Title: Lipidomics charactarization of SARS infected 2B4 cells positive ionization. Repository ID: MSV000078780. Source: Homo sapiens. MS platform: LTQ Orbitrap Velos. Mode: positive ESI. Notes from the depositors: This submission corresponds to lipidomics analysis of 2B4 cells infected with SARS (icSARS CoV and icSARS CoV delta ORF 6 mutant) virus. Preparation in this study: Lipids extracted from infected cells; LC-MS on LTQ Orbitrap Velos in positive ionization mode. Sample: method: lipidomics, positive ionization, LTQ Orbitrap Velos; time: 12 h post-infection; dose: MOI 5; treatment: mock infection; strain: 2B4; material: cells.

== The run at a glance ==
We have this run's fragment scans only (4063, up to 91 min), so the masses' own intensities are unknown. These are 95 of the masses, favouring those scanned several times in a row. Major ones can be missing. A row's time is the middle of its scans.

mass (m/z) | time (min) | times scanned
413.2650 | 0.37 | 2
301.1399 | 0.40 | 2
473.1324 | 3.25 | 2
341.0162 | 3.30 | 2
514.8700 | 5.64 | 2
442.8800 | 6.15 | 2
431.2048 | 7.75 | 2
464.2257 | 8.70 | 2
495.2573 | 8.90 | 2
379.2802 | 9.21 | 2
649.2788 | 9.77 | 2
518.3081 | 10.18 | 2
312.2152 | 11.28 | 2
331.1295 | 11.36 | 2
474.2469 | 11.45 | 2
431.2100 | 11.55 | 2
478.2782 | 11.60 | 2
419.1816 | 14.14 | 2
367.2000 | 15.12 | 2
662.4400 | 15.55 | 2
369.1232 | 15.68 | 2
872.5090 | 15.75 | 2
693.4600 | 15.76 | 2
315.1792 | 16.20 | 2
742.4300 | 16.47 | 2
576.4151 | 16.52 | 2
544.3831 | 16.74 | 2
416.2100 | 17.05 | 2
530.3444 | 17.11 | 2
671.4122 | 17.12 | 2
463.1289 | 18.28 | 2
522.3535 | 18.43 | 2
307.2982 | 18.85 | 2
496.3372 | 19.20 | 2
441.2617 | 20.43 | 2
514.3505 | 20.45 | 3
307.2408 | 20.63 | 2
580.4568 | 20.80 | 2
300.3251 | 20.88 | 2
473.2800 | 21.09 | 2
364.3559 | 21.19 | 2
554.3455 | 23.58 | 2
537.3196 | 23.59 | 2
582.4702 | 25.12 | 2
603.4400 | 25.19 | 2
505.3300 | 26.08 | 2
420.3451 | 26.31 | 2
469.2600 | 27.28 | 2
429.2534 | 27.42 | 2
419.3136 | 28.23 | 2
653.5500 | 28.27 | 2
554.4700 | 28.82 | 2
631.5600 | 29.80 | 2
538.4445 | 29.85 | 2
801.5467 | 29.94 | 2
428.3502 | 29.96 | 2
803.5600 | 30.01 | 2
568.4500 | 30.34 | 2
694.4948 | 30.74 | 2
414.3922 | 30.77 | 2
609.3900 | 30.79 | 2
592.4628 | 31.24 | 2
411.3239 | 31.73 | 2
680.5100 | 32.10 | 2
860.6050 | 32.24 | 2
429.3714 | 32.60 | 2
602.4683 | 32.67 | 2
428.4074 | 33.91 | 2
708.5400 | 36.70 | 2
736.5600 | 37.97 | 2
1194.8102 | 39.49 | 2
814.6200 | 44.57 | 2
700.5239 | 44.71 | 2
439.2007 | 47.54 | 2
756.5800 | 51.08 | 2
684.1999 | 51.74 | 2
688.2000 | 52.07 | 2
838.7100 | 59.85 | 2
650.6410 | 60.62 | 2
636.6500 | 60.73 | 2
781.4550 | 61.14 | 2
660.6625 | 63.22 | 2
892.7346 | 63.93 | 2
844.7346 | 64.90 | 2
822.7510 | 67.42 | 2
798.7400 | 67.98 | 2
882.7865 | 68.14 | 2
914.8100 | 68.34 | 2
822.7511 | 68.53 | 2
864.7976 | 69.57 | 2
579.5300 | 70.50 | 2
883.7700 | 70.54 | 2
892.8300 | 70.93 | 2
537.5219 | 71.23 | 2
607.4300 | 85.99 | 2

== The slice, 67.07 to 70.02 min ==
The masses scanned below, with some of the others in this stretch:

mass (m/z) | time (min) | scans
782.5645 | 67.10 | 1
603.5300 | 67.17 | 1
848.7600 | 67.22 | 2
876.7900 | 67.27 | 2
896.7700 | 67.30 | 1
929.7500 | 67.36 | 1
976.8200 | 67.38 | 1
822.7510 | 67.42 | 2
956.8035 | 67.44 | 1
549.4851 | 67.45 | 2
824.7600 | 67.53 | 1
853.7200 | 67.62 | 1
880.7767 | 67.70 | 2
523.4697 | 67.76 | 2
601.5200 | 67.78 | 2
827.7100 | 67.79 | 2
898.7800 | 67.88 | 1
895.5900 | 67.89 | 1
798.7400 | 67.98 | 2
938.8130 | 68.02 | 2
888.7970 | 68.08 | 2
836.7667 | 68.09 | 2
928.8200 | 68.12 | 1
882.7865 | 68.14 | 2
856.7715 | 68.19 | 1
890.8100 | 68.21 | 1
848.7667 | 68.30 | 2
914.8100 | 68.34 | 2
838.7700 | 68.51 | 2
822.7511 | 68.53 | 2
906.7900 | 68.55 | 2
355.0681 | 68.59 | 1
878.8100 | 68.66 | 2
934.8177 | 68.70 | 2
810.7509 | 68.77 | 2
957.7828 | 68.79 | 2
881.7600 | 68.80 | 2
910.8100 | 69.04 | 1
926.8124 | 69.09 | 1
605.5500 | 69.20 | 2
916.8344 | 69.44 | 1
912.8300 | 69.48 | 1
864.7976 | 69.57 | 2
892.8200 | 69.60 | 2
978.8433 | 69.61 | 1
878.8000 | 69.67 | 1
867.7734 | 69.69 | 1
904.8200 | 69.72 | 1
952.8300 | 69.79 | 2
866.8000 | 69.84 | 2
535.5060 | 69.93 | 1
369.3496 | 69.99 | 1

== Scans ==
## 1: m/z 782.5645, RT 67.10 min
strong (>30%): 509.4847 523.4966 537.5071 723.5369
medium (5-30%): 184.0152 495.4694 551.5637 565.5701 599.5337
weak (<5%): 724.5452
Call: Best ion formula, uncertain: C44H81NO8P+.

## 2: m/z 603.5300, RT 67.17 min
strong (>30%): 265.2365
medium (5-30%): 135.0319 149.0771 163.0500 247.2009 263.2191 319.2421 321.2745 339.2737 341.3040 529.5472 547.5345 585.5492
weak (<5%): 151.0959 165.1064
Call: Best ion formula, uncertain: C39H71O4+. This scan alone may not settle the call. Some main peaks are unassigned, so the spectrum may be mixed.

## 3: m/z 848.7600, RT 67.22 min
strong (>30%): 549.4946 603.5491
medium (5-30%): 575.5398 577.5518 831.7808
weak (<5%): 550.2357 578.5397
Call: Best ion formula, uncertain: C53H100NO6+. What was isolated is the M+2 isotope of that ion.

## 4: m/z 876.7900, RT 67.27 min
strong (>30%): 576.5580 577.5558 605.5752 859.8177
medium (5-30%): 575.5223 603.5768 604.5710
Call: Best ion formula, uncertain: C55H104NO6+. What was isolated is the M+2 isotope of that ion.

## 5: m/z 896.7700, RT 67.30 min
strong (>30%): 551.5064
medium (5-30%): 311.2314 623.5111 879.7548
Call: Best ion formula, uncertain: C57H102NO6+. This scan alone may not settle the call.

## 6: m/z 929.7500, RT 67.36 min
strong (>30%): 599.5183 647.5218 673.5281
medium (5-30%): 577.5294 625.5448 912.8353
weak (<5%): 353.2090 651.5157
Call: Best ion formula, uncertain: C59H102NaO6+.

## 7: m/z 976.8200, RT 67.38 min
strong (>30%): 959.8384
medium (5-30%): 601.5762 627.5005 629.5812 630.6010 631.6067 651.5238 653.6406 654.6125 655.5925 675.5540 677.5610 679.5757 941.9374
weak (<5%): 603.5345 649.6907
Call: Best ion formula, uncertain: C63H108NO6+. What was isolated is the M+2 isotope of that ion.

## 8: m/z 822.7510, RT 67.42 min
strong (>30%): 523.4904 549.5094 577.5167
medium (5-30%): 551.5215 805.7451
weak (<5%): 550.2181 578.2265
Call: Best ion formula, uncertain: C51H100NO6+. Estimated probability 0.80.

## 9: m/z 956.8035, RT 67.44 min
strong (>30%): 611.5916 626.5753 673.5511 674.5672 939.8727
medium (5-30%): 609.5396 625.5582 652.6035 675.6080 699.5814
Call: Best ion formula, uncertain: C63H106NO5+. This scan alone may not settle the call. Estimated probability 0.72.

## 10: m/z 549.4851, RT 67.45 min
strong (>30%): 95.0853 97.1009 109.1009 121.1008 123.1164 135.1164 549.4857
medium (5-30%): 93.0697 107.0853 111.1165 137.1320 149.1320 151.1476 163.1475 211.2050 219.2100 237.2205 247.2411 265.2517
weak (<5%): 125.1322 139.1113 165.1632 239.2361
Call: The ion is C35H65O4+. Estimated probability 0.99. Likely class: Glycerolipids.

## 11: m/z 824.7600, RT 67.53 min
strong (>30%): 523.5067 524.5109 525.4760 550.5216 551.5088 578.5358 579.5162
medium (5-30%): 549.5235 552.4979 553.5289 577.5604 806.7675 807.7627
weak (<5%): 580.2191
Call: Best ion formula, uncertain: C51H100NO6+. What was isolated is the M+2 isotope of that ion.

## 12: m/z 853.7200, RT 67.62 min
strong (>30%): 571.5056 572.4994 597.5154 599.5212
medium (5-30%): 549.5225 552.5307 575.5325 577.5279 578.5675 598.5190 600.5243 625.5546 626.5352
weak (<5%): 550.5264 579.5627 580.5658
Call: Best ion formula, uncertain: C53H98NaO6+.

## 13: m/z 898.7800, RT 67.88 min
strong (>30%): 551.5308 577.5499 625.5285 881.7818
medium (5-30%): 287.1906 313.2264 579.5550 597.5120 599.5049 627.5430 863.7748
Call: Best ion formula, uncertain: C57H104NO6+. This scan alone may not settle the call.

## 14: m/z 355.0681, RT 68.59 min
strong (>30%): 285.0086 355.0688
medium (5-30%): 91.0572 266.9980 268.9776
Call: Likely siloxane background ion. Estimated probability 0.95.

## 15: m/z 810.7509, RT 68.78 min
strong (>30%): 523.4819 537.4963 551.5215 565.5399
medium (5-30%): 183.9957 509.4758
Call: The ion is C50H100NO6+.

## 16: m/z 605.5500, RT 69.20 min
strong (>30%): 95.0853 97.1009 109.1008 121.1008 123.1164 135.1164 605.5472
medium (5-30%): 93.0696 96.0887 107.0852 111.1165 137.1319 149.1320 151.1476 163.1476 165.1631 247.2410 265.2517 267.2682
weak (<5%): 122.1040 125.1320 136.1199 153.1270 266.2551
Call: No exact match. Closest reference: DG 34:1 ([M+H-H2O]+ 577.5190), shifted by +28.0313 (+C2H4). Ion formula C39H73O4+. The scaffold is a hypothesis.

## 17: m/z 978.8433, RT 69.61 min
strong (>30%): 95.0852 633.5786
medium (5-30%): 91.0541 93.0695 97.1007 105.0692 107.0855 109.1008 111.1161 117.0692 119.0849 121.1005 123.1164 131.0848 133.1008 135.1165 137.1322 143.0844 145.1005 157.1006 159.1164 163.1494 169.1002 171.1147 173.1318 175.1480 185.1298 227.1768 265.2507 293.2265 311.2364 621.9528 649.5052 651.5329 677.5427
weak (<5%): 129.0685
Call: C63H112NO6+; most likely C63H108O6 as [M+NH4]+. No structure assigned. Estimated probability 0.97.

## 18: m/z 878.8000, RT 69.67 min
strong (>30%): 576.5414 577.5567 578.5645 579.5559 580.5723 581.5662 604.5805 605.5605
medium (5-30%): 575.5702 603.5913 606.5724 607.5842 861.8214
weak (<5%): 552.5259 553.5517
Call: Best ion formula, uncertain: C55H106NO6+. What was isolated is the M+2 isotope of that ion.

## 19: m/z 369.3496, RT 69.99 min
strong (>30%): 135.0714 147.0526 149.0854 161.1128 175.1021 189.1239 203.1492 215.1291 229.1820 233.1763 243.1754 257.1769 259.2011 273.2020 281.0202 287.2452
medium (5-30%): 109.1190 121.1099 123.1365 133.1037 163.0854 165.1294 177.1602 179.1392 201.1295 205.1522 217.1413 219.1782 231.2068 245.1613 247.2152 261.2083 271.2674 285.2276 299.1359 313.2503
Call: The ion is C27H45+. This scan alone may not settle the call. Some main peaks are unassigned, so the spectrum may be mixed.

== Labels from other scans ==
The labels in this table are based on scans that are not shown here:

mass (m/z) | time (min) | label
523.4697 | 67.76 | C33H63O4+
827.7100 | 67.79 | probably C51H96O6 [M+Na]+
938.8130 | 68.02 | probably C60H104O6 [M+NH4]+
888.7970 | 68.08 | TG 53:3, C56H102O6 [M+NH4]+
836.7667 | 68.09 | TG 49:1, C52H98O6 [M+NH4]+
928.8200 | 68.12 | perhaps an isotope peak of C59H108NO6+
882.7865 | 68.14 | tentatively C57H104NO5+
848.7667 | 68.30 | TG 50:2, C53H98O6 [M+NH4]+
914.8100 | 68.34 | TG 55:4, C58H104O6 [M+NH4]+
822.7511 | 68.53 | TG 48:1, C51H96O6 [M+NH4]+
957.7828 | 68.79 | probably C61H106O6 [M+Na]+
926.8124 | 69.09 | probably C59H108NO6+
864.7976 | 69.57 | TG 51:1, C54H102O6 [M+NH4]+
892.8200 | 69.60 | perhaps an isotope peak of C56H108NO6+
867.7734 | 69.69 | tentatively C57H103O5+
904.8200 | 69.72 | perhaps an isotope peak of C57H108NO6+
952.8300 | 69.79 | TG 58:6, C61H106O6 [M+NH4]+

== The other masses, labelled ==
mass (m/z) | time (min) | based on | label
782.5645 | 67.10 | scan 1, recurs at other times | tentatively C44H81NO8P+ (perhaps background, or a peak's tail)
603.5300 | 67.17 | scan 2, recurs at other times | tentatively C39H71O4+ (the spectrum may be mixed) (perhaps background, or a peak's tail)
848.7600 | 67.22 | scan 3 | perhaps an isotope peak of C53H100NO6+
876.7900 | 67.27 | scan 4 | perhaps an isotope peak of C55H104NO6+
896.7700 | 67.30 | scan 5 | tentatively C57H102NO6+
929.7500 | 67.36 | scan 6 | tentatively C59H102NaO6+
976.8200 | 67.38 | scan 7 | perhaps an isotope peak of C63H108NO6+
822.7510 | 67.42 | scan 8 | tentatively C51H100NO6+
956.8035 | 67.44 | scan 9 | tentatively C63H106NO5+
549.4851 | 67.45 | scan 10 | C35H65O4+
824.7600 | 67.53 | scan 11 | perhaps an isotope peak of C51H100NO6+
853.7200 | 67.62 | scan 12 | tentatively C53H98NaO6+
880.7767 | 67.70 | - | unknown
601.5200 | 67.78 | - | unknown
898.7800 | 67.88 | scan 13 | tentatively C57H104NO6+
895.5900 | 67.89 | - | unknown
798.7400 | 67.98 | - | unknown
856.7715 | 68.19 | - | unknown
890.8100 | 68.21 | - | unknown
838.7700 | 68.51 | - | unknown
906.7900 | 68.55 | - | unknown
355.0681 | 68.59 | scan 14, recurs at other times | probably a siloxane background ion (perhaps background, or a peak's tail)
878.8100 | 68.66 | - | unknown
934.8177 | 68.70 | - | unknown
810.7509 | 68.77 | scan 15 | probably C50H100NO6+
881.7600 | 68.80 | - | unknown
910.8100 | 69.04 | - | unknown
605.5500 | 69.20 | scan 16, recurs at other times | C39H73O4+ (perhaps background, or a peak's tail)
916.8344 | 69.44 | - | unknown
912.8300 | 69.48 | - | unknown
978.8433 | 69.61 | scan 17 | probably C63H108O6 [M+NH4]+
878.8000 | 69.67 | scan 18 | perhaps an isotope peak of C55H106NO6+
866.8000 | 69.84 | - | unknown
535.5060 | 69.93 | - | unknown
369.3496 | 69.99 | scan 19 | probably C27H45+ (the spectrum may be mixed)